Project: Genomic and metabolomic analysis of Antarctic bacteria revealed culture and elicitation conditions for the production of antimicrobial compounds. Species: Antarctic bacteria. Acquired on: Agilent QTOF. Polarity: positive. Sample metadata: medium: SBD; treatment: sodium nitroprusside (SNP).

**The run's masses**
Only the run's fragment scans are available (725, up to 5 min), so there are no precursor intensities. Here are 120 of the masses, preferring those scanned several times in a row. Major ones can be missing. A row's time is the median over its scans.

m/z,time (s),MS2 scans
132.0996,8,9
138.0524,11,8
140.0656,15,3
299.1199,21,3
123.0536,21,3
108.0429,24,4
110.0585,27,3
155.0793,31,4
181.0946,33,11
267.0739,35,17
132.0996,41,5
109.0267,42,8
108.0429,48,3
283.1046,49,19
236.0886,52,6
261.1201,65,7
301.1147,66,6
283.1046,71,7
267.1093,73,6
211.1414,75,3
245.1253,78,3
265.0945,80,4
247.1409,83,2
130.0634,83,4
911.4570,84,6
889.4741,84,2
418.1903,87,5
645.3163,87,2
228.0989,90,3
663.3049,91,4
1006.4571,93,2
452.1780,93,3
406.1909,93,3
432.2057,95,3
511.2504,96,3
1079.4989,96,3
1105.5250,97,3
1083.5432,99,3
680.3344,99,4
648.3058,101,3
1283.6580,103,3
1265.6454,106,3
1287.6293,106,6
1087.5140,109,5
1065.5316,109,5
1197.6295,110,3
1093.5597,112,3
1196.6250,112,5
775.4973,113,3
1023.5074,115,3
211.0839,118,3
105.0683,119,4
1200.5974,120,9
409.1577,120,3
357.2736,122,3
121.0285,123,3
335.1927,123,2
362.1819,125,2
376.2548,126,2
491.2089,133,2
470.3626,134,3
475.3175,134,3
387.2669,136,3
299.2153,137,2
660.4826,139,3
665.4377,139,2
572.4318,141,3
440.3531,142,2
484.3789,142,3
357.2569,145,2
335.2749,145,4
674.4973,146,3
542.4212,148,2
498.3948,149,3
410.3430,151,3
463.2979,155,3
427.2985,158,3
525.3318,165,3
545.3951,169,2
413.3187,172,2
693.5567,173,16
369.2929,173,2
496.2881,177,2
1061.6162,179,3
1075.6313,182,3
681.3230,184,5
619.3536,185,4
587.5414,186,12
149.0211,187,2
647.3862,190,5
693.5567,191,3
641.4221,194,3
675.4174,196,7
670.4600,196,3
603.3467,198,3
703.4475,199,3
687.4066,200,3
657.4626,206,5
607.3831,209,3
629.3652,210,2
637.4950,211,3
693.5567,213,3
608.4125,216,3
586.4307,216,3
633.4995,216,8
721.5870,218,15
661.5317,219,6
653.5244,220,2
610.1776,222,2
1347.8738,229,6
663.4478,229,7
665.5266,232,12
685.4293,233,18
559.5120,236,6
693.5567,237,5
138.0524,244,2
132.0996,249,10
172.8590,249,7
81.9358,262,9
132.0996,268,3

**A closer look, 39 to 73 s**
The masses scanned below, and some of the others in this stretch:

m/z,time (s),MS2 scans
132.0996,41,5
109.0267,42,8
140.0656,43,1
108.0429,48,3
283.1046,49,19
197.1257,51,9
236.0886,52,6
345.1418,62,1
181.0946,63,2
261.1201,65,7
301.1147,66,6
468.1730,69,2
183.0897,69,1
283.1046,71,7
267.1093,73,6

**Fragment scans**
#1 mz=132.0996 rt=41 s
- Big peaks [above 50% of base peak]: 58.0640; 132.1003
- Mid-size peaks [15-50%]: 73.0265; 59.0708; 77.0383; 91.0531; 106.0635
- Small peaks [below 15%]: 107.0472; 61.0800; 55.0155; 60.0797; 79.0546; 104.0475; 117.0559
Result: Losses from the precursor: C3H9N to 73.0265. By mass alone: 73.0265 C3H5O2+, 60.0797 C3H10N+, 58.0640 C3H8N+.

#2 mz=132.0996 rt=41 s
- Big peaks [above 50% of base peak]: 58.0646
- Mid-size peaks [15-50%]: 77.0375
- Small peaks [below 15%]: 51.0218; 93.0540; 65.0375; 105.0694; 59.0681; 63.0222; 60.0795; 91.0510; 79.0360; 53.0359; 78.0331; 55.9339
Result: By mass alone: 60.0795 C3H10N+, 58.0646 C3H8N+.

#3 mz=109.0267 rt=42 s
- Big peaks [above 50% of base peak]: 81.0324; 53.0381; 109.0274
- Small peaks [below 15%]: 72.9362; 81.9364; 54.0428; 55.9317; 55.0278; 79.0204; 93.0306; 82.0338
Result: Likely formula C6H4O2 ([M+H]+, ion C6H5O2+). Estimated probability 0.77.
Annotated peaks: 109.0274 C6H5O2+ precursor | 81.0324 C5H5O+ | 53.0381 C4H5+

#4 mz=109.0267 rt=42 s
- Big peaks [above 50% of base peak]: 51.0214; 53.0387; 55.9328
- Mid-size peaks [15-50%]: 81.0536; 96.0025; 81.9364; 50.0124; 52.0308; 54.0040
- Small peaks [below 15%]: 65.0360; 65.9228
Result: Composition C6H5O2+; not identified further. A better scan would help confirm this.

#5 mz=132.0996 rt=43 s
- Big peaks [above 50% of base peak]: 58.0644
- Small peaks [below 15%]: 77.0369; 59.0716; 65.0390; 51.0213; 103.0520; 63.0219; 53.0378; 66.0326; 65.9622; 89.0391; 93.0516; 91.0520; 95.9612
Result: By mass alone: 58.0644 C3H8N+.

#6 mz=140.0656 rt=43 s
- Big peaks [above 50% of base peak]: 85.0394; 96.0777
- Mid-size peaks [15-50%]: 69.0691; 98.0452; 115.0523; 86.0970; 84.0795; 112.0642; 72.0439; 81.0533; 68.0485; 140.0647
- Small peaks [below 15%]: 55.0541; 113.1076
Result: By mass alone: 84.0795 C5H10N+, 72.0439 C3H6NO+, 69.0691 C5H9+. Often a marker: 84.0795 (lysine or pipecolate immonium); isomers are possible.

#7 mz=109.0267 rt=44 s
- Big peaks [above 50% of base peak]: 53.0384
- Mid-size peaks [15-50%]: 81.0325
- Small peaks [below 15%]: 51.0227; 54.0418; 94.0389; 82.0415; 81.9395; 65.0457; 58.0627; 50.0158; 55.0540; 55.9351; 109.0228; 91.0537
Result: Likely formula C6H4O2 ([M+H]+, ion C6H5O2+). Estimated probability 0.76.
Annotated peaks: 81.0325 C5H5O+ | 53.0384 C4H5+ | 51.0227 C4H3+

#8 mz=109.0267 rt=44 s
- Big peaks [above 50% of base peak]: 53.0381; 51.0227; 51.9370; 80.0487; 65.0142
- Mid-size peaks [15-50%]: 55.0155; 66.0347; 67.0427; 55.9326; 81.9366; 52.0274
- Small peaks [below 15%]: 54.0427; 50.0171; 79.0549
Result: Ion formula probably C6H5O2+. A better scan would help confirm this. Some main peaks are unassigned, so the spectrum may be mixed.

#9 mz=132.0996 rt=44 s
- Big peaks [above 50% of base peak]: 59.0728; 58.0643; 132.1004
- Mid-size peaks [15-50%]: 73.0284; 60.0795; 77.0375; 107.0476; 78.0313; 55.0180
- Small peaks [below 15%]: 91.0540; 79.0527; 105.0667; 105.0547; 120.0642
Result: By mass alone: 60.0795 C3H10N+, 58.0643 C3H8N+.

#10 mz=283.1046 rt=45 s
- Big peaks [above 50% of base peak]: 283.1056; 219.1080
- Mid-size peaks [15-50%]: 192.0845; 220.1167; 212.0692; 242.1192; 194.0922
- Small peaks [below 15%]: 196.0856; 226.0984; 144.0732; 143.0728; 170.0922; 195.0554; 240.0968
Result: Ion formula probably C16H15N2O3+. A better scan would help confirm this. Some main peaks are unassigned, so the spectrum may be mixed.

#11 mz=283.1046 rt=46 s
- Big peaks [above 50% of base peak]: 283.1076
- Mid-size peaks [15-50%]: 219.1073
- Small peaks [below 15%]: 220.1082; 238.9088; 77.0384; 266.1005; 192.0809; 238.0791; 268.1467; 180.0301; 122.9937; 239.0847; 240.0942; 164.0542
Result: Candidate ion formulas, none certain: C11H15N4O5+ 0.09.

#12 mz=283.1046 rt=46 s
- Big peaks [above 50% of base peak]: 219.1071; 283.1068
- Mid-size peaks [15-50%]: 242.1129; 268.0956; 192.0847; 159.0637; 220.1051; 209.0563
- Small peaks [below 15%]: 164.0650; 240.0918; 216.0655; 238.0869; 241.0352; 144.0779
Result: Ion formula probably C16H15N2O3+. A better scan would help confirm this. Some main peaks are unassigned, so the spectrum may be mixed.

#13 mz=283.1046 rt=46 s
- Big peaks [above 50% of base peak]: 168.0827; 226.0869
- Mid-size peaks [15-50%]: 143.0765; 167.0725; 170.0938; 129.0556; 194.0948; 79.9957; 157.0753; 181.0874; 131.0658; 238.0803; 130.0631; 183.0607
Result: Ion formula probably C16H15N2O3+. A better scan would help confirm this. Some main peaks are unassigned, so the spectrum may be mixed.

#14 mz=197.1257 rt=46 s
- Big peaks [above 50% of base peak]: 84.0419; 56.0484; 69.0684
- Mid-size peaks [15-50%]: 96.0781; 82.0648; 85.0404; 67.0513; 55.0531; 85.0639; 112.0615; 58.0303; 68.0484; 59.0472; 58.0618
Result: Ion formula probably C10H17N2O2+. A better scan would help confirm this. Some main peaks are unassigned, so the spectrum may be mixed.

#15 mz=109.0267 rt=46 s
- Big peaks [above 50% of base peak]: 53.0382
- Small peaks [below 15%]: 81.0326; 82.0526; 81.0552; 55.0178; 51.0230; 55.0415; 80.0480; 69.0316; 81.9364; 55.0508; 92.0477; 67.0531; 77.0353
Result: Likely formula C6H4O2 ([M+H]+, ion C6H5O2+). Estimated probability 0.75.
Annotated peaks: 81.0326 C5H5O+ | 55.0178 C3H3O+ | 53.0382 C4H5+ | 51.0230 C4H3+

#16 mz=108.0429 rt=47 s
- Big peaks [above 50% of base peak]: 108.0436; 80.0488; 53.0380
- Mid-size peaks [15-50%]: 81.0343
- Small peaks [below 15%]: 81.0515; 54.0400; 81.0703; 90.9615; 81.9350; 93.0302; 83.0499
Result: Composition C6H6NO+; not identified further. Estimated probability 0.99.
Annotated peaks: 108.0436 C6H6NO+ precursor | 81.0343 C5H5O+ | 80.0488 C5H6N+ | 53.0380 C4H5+
Candidates, with the chance of each: 3-amino-4-hydroxycyclohexa-2,5-dien-1-one, NC1=CC(=O)C=CC1O as [M+H-H2O]+ (23%) | Pyridine-3-carbaldehyde, O=Cc1cccnc1 as [M+H]+ (5%) | none of these (72%)

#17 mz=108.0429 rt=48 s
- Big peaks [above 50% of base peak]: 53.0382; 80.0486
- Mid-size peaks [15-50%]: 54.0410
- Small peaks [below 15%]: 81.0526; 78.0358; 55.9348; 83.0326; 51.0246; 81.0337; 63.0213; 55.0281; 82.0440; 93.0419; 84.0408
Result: Composition C6H6NO+; not identified further. A better scan would help confirm this. Estimated probability 0.98.
Annotated peaks: 80.0486 C5H6N+ | 53.0382 C4H5+

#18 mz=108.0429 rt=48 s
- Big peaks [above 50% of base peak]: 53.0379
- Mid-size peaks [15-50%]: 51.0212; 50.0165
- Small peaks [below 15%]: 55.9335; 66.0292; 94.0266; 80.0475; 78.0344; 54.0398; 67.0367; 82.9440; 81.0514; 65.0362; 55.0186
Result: Composition C6H6NO+; not identified further. Estimated probability 1.00.
Annotated peaks: 78.0344 C5H4N+ | 53.0379 C4H5+ | 51.0212 C4H3+

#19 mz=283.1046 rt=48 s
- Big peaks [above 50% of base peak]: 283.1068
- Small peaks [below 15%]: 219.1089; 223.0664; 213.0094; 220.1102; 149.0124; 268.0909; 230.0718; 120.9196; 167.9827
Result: Composition C14H16N2NaO3+; not identified further. Another ion of the same compound would help confirm this.

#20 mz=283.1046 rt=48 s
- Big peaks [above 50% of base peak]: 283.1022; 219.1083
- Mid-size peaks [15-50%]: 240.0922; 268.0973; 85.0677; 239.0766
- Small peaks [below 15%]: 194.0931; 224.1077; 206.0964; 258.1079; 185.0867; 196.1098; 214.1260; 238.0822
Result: Losses from the precursor: CH3NO to 238.0822.

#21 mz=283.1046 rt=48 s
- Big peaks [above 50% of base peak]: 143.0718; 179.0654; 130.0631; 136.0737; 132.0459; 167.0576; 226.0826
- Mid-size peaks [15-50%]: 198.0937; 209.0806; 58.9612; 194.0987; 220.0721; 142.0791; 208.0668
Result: Ion formula probably C16H15N2O3+. A better scan would help confirm this. Some main peaks are unassigned, so the spectrum may be mixed.

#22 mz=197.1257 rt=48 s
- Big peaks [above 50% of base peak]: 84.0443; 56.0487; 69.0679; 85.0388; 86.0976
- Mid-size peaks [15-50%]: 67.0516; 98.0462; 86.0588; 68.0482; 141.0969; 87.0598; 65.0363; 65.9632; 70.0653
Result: Ion formula probably C10H17N2O2+. A better scan would help confirm this. Estimated probability 0.71.
Annotated peaks: 86.0976 C5H12N+ | 86.0588 C4H8NO+ | 85.0388 C3H5N2O+ | 84.0443 C4H6NO+ | 70.0653 C4H8N+ | 68.0482 C4H6N+ | 56.0487 C3H6N+

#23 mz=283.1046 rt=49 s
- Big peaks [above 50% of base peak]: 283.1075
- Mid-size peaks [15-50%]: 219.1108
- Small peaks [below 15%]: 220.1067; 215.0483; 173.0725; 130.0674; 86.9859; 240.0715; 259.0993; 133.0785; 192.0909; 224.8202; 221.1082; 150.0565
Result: Ion formula probably C16H15N2O3+. A better scan would help confirm this.

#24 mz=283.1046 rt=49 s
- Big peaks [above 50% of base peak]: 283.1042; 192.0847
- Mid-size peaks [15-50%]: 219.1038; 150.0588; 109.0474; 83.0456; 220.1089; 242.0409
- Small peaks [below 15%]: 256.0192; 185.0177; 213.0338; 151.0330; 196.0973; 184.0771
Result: Ion formula probably C16H15N2O3+. A better scan would help confirm this. Some main peaks are unassigned, so the spectrum may be mixed.

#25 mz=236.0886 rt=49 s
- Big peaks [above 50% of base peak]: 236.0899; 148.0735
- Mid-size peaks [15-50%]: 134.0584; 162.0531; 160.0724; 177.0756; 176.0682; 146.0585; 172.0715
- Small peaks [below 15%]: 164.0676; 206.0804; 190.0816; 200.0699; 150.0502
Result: Composition C12H14NO4+; not identified further. A better scan would help confirm this.

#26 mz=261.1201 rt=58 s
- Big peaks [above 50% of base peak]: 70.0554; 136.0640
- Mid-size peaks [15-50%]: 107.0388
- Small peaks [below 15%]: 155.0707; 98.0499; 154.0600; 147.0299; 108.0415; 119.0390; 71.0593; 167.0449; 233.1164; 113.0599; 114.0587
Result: Composition C14H17N2O3+; not identified further. A better scan would help confirm this. Some main peaks are unassigned, so the spectrum may be mixed.

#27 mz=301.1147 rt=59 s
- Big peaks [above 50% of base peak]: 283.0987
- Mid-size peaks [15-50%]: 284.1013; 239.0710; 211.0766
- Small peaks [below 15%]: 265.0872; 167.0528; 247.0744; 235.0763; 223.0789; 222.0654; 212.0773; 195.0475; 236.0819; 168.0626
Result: Ion formula probably C16H17N2O4+. A better scan would help confirm this. Some main peaks are unassigned, so the spectrum may be mixed.

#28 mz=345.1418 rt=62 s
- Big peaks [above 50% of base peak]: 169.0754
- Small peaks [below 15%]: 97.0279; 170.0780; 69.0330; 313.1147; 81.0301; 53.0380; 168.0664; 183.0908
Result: Likely formula C18H20N2O5 ([M+H]+, ion C18H21N2O5+). Estimated probability 0.84.
Annotated peaks: 313.1147 C17H17N2O4+ | 169.0754 C11H9N2+ | 97.0279 C5H5O2+ | 69.0330 C4H5O+

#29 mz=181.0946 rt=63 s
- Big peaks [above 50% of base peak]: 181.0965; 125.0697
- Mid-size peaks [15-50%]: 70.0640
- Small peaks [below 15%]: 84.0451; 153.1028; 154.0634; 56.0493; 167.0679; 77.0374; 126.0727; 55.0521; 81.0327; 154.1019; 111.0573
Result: Composition C9H13N2O2+; not identified further. Estimated probability 1.00.
Annotated peaks: 181.0965 C9H13N2O2+ precursor | 153.1028 C8H13N2O+ | 125.0697 C6H9N2O+ | 84.0451 C4H6NO+ | 81.0327 C5H5O+ | 77.0374 C6H5+ | 70.0640 C4H8N+ | 56.0493 C3H6N+

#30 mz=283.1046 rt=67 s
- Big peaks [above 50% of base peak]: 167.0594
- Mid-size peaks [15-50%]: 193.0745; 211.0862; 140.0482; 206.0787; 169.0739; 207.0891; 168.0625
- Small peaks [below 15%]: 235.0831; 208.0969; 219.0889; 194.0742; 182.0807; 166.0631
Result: Likely formula C16H14N2O3 ([M+H]+, ion C16H15N2O3+). A better scan would help confirm this. Estimated probability 0.73.
Annotated peaks: 211.0862 C13H11N2O+ | 207.0891 C14H11N2+ | 206.0787 C11H12NO3+ | 193.0745 C13H9N2+ | 169.0739 C11H9N2+ | 167.0594 C11H7N2+ | 166.0631 C12H8N+ | 140.0482 C10H6N+

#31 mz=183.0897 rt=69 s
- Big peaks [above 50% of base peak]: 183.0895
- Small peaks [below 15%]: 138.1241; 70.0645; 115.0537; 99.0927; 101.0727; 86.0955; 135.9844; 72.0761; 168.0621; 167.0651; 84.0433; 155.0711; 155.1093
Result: Composition C12H11N2+; not identified further. A better scan would help confirm this.

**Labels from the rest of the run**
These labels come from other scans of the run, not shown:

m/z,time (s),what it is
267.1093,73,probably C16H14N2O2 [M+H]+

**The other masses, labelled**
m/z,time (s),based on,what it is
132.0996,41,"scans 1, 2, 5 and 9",no label
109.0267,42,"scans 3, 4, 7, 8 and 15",probably C6H4O2 [M+H]+
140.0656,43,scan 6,no label
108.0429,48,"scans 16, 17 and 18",C6H6NO+
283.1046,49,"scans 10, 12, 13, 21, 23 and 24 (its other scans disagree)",tentatively C16H15N2O3+ (the spectrum may be mixed)
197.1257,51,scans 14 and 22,tentatively C10H17N2O2+ (the spectrum may be mixed)
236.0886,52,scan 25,probably C12H14NO4+
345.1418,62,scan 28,probably C18H20N2O5 [M+H]+
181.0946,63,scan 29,C9H13N2O2+
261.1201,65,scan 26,probably C14H17N2O3+ (the spectrum may be mixed)
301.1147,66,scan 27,tentatively C16H17N2O4+ (the spectrum may be mixed)
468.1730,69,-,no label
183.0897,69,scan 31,probably C12H11N2+
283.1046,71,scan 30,probably C16H14N2O3 [M+H]+